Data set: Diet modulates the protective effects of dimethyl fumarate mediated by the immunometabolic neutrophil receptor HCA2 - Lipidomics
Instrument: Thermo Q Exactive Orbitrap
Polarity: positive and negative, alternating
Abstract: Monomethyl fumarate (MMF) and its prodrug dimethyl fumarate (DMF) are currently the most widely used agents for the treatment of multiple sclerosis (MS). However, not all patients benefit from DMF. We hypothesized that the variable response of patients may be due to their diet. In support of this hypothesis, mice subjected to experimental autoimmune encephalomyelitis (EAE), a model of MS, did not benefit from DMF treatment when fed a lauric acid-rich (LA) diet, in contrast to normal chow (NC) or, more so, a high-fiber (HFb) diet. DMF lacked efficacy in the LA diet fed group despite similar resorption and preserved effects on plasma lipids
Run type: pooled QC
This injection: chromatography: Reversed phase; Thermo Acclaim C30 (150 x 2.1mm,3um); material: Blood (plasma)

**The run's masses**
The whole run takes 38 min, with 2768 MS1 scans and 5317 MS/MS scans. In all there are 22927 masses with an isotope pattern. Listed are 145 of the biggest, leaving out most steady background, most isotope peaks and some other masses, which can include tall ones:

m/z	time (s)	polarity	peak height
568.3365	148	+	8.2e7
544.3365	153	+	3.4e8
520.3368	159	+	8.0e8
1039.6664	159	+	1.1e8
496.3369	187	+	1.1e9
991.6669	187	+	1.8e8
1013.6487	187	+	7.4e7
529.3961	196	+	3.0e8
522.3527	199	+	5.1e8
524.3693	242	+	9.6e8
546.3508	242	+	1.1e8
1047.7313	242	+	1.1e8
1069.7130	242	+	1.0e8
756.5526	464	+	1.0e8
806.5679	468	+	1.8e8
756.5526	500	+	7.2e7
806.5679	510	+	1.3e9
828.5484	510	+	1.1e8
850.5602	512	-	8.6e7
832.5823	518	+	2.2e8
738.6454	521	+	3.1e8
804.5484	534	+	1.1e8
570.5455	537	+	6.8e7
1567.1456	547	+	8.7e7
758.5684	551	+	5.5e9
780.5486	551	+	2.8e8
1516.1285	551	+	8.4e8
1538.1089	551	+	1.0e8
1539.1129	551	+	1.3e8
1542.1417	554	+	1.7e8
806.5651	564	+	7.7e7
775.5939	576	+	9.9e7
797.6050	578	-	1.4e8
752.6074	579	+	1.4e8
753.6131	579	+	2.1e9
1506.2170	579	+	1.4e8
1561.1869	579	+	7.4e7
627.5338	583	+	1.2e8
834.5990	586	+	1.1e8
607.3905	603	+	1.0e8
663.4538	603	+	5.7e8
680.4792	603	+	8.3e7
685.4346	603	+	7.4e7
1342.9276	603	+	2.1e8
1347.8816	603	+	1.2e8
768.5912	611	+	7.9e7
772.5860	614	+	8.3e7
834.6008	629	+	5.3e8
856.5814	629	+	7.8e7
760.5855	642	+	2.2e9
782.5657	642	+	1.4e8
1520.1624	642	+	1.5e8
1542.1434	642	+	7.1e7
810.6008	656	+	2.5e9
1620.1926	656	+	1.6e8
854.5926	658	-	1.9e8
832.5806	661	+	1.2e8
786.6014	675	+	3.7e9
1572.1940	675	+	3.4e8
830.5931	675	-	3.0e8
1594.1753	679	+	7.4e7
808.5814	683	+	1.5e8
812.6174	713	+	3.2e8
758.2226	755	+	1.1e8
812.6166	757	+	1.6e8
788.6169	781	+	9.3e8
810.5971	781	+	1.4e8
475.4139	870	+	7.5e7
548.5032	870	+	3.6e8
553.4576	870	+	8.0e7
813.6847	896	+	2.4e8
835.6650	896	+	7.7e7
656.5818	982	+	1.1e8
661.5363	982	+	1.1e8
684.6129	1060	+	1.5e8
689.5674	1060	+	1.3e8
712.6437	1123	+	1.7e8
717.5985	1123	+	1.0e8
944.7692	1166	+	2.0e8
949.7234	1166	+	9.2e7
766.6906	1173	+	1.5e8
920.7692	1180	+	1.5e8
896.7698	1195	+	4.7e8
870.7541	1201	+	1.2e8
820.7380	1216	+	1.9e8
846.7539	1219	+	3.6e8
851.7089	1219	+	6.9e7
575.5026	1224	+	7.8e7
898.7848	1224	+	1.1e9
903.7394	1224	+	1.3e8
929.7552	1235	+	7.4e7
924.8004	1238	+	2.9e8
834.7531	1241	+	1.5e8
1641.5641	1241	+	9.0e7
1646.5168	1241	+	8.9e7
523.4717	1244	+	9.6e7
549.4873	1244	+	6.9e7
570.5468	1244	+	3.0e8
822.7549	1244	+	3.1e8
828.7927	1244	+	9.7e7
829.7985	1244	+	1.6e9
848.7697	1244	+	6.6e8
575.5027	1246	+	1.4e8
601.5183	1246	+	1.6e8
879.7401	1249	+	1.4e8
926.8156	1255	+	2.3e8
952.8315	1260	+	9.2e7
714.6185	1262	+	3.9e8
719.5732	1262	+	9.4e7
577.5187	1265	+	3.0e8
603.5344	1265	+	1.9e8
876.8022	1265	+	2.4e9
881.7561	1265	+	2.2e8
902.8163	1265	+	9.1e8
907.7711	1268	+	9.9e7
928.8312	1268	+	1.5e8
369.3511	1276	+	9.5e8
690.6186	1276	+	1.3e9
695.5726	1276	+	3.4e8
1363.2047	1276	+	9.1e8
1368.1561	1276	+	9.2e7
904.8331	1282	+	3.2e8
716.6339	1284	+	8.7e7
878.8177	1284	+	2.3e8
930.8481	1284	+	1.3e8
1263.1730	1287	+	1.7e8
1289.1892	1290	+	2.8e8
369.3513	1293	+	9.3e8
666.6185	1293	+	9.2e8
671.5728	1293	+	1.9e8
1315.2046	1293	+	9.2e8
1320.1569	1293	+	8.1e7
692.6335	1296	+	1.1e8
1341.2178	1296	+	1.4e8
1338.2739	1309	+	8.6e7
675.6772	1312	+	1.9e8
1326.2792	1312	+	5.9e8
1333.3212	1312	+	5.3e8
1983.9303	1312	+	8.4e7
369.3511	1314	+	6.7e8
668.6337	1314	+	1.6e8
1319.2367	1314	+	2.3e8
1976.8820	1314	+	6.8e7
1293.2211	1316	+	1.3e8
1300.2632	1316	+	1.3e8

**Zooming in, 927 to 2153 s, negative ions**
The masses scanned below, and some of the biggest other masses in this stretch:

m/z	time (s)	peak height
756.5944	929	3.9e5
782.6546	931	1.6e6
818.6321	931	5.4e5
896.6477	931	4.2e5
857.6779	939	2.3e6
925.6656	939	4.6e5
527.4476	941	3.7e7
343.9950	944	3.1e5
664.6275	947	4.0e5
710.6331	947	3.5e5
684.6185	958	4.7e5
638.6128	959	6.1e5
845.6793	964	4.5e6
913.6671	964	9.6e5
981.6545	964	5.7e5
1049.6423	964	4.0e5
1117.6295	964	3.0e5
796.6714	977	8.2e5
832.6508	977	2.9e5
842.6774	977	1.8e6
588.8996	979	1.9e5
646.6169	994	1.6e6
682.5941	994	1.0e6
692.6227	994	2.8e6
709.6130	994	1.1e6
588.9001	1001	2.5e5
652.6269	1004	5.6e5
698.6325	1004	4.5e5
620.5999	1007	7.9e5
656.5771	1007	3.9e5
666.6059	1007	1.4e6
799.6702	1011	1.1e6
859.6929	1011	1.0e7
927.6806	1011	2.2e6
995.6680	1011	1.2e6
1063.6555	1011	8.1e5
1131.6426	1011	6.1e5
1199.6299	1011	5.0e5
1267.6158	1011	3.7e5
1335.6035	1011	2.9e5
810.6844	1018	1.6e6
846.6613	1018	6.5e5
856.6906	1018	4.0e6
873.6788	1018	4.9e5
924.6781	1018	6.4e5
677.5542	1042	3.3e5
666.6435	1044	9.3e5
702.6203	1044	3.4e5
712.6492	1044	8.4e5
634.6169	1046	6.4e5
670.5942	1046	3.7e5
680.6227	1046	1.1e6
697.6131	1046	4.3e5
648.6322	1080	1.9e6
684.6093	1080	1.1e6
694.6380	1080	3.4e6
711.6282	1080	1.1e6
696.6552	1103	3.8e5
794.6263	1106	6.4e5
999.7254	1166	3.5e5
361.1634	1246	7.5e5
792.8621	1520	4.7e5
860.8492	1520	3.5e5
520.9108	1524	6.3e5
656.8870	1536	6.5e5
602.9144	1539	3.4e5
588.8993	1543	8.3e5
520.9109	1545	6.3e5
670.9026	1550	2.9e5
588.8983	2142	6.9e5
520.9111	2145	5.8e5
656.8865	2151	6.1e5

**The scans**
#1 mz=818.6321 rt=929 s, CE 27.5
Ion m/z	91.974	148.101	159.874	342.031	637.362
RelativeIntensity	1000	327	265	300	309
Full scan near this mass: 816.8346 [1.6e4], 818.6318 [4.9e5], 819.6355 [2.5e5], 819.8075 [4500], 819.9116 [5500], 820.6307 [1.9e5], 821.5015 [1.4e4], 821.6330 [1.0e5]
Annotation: Tentative composition C46H89ClNO8-. This ion alone may not settle the call.

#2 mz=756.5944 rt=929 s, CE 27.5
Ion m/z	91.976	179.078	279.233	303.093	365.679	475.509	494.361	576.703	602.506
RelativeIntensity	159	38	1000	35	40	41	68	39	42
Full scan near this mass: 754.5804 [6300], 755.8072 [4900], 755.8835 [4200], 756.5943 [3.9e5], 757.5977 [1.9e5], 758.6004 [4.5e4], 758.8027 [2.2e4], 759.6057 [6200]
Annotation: Ion C43H83NO7P-, likely [M-H]- of C43H84NO7P; structure open. A better scan would help confirm this.
Fragment ions: 279.233 C18H31O2- | 494.361 C25H53NO6P-

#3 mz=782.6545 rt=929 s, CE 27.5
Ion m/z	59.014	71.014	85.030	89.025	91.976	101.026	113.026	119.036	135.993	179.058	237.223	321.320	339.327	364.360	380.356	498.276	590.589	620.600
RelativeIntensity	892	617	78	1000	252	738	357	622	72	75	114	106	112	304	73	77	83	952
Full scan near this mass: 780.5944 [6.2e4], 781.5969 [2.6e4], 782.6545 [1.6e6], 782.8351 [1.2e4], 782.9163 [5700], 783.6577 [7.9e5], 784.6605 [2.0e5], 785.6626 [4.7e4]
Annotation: Comes out with scan 1, and the two masses fit one molecule, C46H89NO8, as [M+Cl]- there and [M-H]- here. [M-H]- of HexCer 40:1;O2, C46H89NO8.
Fragment ions: 59.014 C2H3O2- | 71.014 C3H3O2- | 85.030 C4H5O2- | 89.025 C3H5O3- | 101.026 C4H5O3- | 113.026 C5H5O3- | 119.036 C4H7O4- | 179.058 C6H11O6- | 237.223 C16H29O- | 321.320 C22H41O- | 339.327 C22H43O2- | 364.360 C24H46NO- | 380.356 C24H46NO2- | 590.589 C39H76NO2- | 620.600 C40H78NO3-

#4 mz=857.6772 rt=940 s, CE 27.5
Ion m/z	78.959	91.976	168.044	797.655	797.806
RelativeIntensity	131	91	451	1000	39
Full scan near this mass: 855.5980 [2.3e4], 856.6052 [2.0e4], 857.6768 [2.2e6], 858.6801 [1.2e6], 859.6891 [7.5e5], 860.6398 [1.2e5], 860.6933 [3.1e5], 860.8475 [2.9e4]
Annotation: Fragments are those of a sphingomyelin. Mass fits SM 42:2;O2, C47H93N2O6P, as [M+HCOO]-. Only the total of carbons and double bonds is known.
Fragment ions: 78.959 O3P- | 168.044 C4H11NO4P- | 797.655 C46H90N2O6P- (loss of C2H4O2)

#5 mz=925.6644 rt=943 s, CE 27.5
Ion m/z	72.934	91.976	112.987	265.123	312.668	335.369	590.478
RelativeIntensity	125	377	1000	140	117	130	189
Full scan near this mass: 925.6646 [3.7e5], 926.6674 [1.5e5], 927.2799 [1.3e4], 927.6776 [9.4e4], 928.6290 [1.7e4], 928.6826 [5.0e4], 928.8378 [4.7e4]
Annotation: Appears at about the same time as scan 4, and together they fit one molecule, C47H93N2O6P, as [M+HCOO]- there and [M+HCOO+HCOONa]- here. So this ion is probably C49H95N2NaO10P-.
Fragment ions: 112.987 C2H2NaO4- | 335.369 C24H47-

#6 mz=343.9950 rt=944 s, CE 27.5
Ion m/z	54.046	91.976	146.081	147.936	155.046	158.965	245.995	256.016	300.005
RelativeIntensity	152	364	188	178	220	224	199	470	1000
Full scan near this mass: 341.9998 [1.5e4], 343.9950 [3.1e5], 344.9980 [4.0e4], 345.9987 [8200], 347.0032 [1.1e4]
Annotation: Ranked ion formulas (unconfirmed): C8H12NO10P2-, score 0.36.

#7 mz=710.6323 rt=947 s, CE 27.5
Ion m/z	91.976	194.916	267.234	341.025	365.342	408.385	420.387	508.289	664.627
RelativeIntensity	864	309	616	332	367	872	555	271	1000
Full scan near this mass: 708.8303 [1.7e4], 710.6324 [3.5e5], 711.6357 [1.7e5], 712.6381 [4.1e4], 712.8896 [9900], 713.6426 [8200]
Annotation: Ion formula C43H84NO6-; adduct and structure open. Class: Sphingolipids. A better scan would help confirm this.
Fragment ions: 267.234 C17H31O2- | 365.342 C24H45O2- | 408.385 C26H50NO2- | 420.387 C27H50NO2- | 664.627 C42H82NO4- (loss of CH2O2)

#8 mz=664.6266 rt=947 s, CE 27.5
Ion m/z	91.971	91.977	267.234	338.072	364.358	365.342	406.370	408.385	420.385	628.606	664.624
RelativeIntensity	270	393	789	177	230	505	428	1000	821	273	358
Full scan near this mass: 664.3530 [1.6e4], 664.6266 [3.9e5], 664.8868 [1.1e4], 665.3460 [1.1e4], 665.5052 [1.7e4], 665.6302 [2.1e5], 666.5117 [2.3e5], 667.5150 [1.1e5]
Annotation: Elutes with scan 7, whose fragments include this mass, so it may be a piece formed before the scan. From this scan alone: Tentatively the lipid Cer 42:1;O3 (C42H83NO4, [M-H]-).
Fragment ions: 267.234 C17H31O2- | 364.358 C24H46NO- | 365.342 C24H45O2- | 406.370 C26H48NO2- | 408.385 C26H50NO2- | 420.385 C27H50NO2- | 628.606 C42H78NO2- (loss of 2 H2O) | 664.624 C42H82NO4- (precursor)

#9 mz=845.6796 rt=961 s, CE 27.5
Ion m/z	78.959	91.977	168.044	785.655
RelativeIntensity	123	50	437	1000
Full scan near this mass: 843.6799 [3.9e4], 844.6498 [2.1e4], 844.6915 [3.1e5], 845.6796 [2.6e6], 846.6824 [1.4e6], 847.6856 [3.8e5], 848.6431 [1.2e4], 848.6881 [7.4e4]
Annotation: Level 3: SM 41:1;O2 | C46H93N2O6P | [M+HCOO]-. Only the total of carbons and double bonds is known.
Fragment ions: 78.959 O3P- | 168.044 C4H11NO4P- | 785.655 C45H90N2O6P- (loss of C2H4O2)

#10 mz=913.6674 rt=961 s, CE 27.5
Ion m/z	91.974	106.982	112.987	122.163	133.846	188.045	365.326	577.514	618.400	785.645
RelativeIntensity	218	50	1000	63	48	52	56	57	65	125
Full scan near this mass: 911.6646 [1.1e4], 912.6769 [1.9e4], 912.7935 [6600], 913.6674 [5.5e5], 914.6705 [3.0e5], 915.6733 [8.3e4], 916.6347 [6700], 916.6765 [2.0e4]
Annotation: Comes out with scan 9, and together they fit one molecule, C46H93N2O6P, as [M+HCOO]- there and [M+HCOO+HCOONa]- here. That would make the ion C48H95N2NaO10P-.

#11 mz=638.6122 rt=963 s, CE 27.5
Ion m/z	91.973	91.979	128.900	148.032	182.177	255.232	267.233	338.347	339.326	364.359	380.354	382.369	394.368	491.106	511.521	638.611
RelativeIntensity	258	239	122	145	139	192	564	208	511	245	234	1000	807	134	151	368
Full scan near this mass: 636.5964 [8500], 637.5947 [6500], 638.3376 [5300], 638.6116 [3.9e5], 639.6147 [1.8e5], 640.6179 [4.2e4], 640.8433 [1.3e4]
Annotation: Ranked ion formulas (unconfirmed): C40H80NO4-, score 0.60. Assuming C40H80NO4-: assigned ions: 394.368 C25H48NO2-, 382.369 C24H48NO2-, 380.354 C24H46NO2-, 364.359 C24H46NO-, 339.326 C22H43O2-, 267.233 C17H31O2-, 255.232 C16H31O2-.

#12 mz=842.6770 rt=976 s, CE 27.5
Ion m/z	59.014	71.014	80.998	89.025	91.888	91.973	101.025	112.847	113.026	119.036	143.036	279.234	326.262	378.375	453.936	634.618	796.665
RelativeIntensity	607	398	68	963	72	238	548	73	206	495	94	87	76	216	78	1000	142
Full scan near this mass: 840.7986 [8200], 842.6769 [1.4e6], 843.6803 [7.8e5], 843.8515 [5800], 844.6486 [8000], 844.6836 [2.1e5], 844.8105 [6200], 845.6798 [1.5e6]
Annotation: Tentative composition C48H92NO10-.
Fragment ions: 59.014 C2H3O2- | 71.014 C3H3O2- | 80.998 C4HO2- | 89.025 C3H5O3- | 101.025 C4H5O3- | 113.026 C5H5O3- | 119.036 C4H7O4- | 143.036 C6H7O4- | 279.234 C18H31O2- | 378.375 C25H48NO- | 634.618 C41H80NO3- | 796.665 C47H90NO8- (loss of CH2O2)

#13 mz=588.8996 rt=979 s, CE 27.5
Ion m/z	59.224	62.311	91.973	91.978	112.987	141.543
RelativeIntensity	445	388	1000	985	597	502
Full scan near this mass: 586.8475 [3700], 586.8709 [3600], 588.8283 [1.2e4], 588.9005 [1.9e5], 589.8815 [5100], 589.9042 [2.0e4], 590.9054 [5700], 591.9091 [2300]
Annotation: Reads as inorganic or metal-containing ion.

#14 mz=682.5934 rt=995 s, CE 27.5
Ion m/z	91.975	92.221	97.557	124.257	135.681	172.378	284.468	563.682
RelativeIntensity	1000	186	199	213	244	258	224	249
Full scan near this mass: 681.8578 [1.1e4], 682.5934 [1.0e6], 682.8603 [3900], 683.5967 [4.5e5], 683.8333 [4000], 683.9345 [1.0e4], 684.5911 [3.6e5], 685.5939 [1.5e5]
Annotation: Ion formula C42H81ClNO3-; adduct and structure open. This ion alone may not settle the call. Some main peaks are unassigned, so the spectrum may be mixed.

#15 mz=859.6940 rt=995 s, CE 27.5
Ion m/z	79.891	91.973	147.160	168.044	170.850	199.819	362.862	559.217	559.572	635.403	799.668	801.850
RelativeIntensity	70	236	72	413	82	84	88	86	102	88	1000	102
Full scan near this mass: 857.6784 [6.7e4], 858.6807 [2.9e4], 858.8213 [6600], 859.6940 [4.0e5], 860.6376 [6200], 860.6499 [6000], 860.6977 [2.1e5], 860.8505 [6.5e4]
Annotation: SM 42:1;O2, C47H95N2O6P, [M+HCOO]-; sphingomyelin by its class-specific fragments.
Fragment ions: 168.044 C4H11NO4P- | 799.668 C46H92N2O6P- (loss of C2H4O2)

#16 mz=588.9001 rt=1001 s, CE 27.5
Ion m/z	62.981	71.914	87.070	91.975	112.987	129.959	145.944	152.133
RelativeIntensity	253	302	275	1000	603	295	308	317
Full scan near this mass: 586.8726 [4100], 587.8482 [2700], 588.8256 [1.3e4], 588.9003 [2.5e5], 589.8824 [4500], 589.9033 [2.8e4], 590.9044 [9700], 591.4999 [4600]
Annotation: Reads as inorganic or metal-containing ion.

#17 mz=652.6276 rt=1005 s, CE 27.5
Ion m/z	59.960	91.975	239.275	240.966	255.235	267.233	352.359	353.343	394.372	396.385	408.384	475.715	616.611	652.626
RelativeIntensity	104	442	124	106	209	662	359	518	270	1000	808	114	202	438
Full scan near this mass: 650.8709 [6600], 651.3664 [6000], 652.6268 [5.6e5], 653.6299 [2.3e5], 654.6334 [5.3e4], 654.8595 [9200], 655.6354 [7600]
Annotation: Tentatively the lipid Cer 41:0;O3 (C41H83NO4, [M-H]-).
Fragment ions: 239.275 C17H35- | 255.235 C16H31O2- | 267.233 C17H31O2- | 352.359 C23H46NO- | 353.343 C23H45O2- | 394.372 C25H48NO2- | 396.385 C25H50NO2- | 408.384 C26H50NO2- | 652.626 C41H82NO4- (precursor)

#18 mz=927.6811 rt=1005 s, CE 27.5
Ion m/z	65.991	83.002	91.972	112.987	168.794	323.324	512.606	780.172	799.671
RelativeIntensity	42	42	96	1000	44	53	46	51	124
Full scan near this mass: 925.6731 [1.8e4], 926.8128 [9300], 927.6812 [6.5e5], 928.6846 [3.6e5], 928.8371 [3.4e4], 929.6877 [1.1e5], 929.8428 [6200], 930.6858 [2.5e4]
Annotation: Comes out with scan 15, and the two masses fit one molecule, C47H95N2O6P, as [M+HCOO]- there and [M+HCOO+HCOONa]- here. So this ion is probably C49H97N2NaO10P-.

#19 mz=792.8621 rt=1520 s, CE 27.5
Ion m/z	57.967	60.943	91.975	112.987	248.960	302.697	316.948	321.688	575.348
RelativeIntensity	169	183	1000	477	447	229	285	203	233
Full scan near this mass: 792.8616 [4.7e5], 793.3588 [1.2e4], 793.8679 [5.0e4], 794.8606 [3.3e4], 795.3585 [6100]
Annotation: Reads as salt cluster ion (C12H12O24Na11-).

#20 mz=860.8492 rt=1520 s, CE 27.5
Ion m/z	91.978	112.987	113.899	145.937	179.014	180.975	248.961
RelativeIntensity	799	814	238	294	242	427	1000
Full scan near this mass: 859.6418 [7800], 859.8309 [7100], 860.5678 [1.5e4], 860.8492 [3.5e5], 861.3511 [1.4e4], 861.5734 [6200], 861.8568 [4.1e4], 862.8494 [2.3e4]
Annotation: Reads as salt cluster ion (C13H13O26Na12-).

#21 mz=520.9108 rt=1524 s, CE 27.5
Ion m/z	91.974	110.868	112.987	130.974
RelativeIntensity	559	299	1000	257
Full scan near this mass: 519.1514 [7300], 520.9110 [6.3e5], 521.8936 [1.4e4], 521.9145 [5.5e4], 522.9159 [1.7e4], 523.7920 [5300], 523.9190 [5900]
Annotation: Reads as inorganic or metal-containing ion.

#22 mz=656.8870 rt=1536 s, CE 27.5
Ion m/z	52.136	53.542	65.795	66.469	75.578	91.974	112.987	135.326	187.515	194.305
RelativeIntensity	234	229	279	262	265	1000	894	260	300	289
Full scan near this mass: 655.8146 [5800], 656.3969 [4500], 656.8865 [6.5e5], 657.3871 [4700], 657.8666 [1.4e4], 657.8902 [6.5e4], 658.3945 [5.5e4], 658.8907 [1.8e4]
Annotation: Reads as inorganic or metal-containing ion.

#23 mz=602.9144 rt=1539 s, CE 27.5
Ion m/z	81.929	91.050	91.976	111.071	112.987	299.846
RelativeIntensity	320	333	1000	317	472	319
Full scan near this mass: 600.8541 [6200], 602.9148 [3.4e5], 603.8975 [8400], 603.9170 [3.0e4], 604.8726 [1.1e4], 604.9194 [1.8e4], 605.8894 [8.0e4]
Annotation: Reads as inorganic or metal-containing ion.

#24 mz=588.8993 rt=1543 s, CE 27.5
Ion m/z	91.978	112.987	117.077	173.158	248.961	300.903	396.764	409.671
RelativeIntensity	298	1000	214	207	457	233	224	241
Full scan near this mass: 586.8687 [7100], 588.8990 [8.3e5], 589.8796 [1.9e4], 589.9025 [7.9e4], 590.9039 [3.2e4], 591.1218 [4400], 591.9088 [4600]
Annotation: Reads as inorganic or metal-containing ion.

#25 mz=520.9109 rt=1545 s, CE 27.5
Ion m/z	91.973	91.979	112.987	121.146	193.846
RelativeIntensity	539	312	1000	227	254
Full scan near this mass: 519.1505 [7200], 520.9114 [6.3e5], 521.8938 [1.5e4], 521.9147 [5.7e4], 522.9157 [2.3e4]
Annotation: Reads as inorganic or metal-containing ion.

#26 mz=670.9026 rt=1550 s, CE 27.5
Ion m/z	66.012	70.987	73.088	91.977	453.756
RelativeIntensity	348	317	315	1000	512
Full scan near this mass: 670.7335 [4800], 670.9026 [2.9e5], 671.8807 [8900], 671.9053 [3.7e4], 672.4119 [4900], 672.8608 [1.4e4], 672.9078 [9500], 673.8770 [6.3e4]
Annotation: Reads as inorganic or metal-containing ion.

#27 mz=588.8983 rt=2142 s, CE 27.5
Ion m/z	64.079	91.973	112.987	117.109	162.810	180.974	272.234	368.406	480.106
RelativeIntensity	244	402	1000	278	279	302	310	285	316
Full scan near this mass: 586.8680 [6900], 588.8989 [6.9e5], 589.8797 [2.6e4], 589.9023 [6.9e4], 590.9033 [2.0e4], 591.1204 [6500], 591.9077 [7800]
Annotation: Reads as inorganic or metal-containing ion. A better scan would help confirm this.

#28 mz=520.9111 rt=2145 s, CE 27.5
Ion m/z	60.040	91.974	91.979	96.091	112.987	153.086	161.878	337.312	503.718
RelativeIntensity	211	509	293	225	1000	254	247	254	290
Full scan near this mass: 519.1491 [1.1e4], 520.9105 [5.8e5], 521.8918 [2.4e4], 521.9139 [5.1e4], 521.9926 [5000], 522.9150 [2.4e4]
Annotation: Reads as inorganic or metal-containing ion. A better scan would help confirm this.

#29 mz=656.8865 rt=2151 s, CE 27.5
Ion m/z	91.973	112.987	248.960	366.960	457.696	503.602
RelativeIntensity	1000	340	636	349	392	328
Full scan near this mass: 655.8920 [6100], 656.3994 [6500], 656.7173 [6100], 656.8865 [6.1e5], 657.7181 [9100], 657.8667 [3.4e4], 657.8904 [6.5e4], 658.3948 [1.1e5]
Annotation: Reads as inorganic or metal-containing ion.

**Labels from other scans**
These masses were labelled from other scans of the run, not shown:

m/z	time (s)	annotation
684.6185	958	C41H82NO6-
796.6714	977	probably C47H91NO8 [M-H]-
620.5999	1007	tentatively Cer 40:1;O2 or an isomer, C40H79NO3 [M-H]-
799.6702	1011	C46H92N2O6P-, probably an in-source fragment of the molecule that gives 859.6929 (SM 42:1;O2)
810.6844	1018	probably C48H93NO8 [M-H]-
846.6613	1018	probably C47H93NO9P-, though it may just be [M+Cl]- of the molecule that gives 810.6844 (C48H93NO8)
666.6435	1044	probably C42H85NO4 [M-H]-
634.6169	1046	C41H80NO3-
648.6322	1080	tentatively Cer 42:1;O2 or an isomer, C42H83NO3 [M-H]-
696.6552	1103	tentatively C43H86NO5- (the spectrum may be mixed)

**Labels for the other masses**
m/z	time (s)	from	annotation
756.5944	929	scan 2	probably C43H84NO7P [M-H]-
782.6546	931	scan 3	HexCer 40:1;O2, C46H89NO8 [M-H]-
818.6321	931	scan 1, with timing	probably [M+Cl]- of the molecule that gives 782.6546 (HexCer 40:1;O2)
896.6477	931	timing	probably [M+CF3COO]- of the molecule that gives 782.6546 (HexCer 40:1;O2)
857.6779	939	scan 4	SM 42:2;O2, C47H93N2O6P [M+HCOO]-
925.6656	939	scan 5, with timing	probably [M+HCOO+HCOONa]- of the molecule that gives 857.6779 (SM 42:2;O2)
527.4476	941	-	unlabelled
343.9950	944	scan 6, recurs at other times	unlabelled (perhaps background, or a peak's tail)
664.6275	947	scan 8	tentatively Cer 42:1;O3, C42H83NO4 [M-H]-
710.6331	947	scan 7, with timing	probably [M+HCOO]- of the molecule that gives 664.6275 (tentatively Cer 42:1;O3)
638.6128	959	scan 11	unlabelled
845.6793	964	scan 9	SM 41:1;O2, C46H93N2O6P [M+HCOO]-
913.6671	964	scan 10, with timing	probably [M+HCOO+HCOONa]- of the molecule that gives 845.6793 (SM 41:1;O2)
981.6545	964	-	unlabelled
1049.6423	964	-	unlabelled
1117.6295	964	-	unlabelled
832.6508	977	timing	probably [M+Cl]- of the molecule that gives 796.6714 (C47H91NO8)
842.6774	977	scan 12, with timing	probably [M+HCOO]- of the molecule that gives 796.6714 (C47H91NO8)
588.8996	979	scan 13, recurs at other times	probably an inorganic or metal-containing ion (perhaps background, or a peak's tail)
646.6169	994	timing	probably [M-H]- of the molecule that gives 682.5941 (C42H81NO3)
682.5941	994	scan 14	probably C42H81ClNO3- (the spectrum may be mixed), which with 646.6169, 692.6227 and 709.6130 fits [M+Cl]- of C42H81NO3
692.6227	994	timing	probably [M+HCOO]- of the molecule that gives 682.5941 (C42H81NO3)
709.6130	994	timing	probably [M+NO3]- of the molecule that gives 682.5941 (C42H81NO3)
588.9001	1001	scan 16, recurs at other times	probably an inorganic or metal-containing ion (perhaps background, or a peak's tail)
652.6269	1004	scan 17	tentatively Cer 41:0;O3, C41H83NO4 [M-H]-
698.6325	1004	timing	probably [M+HCOO]- of the molecule that gives 652.6269 (tentatively Cer 41:0;O3)
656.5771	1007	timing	probably [M+Cl]- of the molecule that gives 620.5999 (tentatively Cer 40:1;O2 or an isomer)
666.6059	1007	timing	probably [M+HCOO]- of the molecule that gives 620.5999 (tentatively Cer 40:1;O2 or an isomer)
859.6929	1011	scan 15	SM 42:1;O2, C47H95N2O6P [M+HCOO]-
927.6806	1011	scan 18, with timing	probably [M+HCOO+HCOONa]- of the molecule that gives 859.6929 (SM 42:1;O2)
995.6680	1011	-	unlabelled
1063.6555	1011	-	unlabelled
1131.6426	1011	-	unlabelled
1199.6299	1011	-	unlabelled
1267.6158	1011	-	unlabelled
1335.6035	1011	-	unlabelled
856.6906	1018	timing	probably [M+HCOO]- of the molecule that gives 810.6844 (C48H93NO8)
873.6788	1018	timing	probably [M+NO3]- of the molecule that gives 810.6844 (C48H93NO8)
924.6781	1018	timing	probably [M+CF3COO]- of the molecule that gives 810.6844 (C48H93NO8)
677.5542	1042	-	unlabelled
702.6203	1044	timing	probably [M+Cl]- of the molecule that gives 666.6435 (C42H85NO4)
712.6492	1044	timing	probably [M+HCOO]- of the molecule that gives 666.6435 (C42H85NO4)
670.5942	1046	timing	probably [M+Cl]- of the molecule that gives 634.6169 (C41H81NO3)
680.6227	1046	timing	probably [M+HCOO]- of the molecule that gives 634.6169 (C41H81NO3)
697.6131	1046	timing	probably [M+NO3]- of the molecule that gives 634.6169 (C41H81NO3)
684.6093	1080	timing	probably [M+Cl]- of the molecule that gives 648.6322 (tentatively Cer 42:1;O2 or an isomer)
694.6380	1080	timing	probably [M+HCOO]- of the molecule that gives 648.6322 (tentatively Cer 42:1;O2 or an isomer)
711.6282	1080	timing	probably [M+NO3]- of the molecule that gives 648.6322 (tentatively Cer 42:1;O2 or an isomer)
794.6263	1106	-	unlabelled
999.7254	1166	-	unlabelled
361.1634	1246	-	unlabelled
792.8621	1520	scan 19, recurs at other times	probably a salt cluster ion (perhaps background, or a peak's tail)
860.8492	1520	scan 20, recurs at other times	probably a salt cluster ion (perhaps background, or a peak's tail)
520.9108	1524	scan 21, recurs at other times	probably an inorganic or metal-containing ion (perhaps background, or a peak's tail)
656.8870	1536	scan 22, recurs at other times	probably an inorganic or metal-containing ion (perhaps background, or a peak's tail)
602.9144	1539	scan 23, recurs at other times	probably an inorganic or metal-containing ion (perhaps background, or a peak's tail)
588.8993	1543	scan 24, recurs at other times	probably an inorganic or metal-containing ion (perhaps background, or a peak's tail)
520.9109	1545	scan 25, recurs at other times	probably an inorganic or metal-containing ion (perhaps background, or a peak's tail)
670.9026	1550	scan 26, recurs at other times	probably an inorganic or metal-containing ion (perhaps background, or a peak's tail)
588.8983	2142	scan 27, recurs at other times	probably an inorganic or metal-containing ion (perhaps background, or a peak's tail)
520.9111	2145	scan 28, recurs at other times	probably an inorganic or metal-containing ion (perhaps background, or a peak's tail)
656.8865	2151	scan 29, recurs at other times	probably an inorganic or metal-containing ion (perhaps background, or a peak's tail)

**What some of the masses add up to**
- At 931 s, 3 masses probably come from one molecule, HexCer 40:1;O2 (C46H89NO8): 782.6546 [M-H]-, 818.6321 [M+Cl]- and 896.6477 [M+CF3COO]-.
- At 939 s, 2 masses probably come from one molecule, SM 42:2;O2 (C47H93N2O6P): 857.6779 [M+HCOO]- and 925.6656 [M+HCOO+HCOONa]-.
- At 947 s, 2 masses probably come from one molecule, tentatively Cer 42:1;O3 (C42H83NO4): 664.6275 [M-H]- and 710.6331 [M+HCOO]-.
- At 964 s, 2 masses probably come from one molecule, SM 41:1;O2 (C46H93N2O6P): 845.6793 [M+HCOO]- and 913.6671 [M+HCOO+HCOONa]-.
- At 977 s, 3 masses probably come from one molecule, C47H91NO8: 796.6714 [M-H]-, 842.6774 [M+HCOO]- and 832.6508 [M+Cl]-.
- At 994 s, 4 masses probably come from one molecule, C42H81NO3: 682.5941 [M+Cl]-, 646.6169 [M-H]-, 692.6227 [M+HCOO]- and 709.6130 [M+NO3]-.
- At 1004 s, 2 masses probably come from one molecule, tentatively Cer 41:0;O3 (C41H83NO4): 652.6269 [M-H]- and 698.6325 [M+HCOO]-.
- At 1007 s, 3 masses probably come from one molecule, tentatively Cer 40:1;O2 or an isomer (C40H79NO3): 620.5999 [M-H]-, 666.6059 [M+HCOO]- and 656.5771 [M+Cl]-.
- At 1011 s, 3 masses probably come from one molecule, SM 42:1;O2 (C47H95N2O6P): 859.6929 [M+HCOO]-, 927.6806 [M+HCOO+HCOONa]- and 799.6702 fragment.
- At 1018 s, 4 masses probably come from one molecule, C48H93NO8: 810.6844 [M-H]-, 856.6906 [M+HCOO]-, 873.6788 [M+NO3]- and 924.6781 [M+CF3COO]-.
- At 1044 s, 3 masses probably come from one molecule, C42H85NO4: 666.6435 [M-H]-, 712.6492 [M+HCOO]- and 702.6203 [M+Cl]-.
- At 1046 s, 4 masses probably come from one molecule, C41H81NO3: 634.6169 [M-H]-, 680.6227 [M+HCOO]-, 670.5942 [M+Cl]- and 697.6131 [M+NO3]-.
- At 1080 s, 4 masses probably come from one molecule, tentatively Cer 42:1;O2 or an isomer (C42H83NO3): 648.6322 [M-H]-, 694.6380 [M+HCOO]-, 684.6093 [M+Cl]- and 711.6282 [M+NO3]-.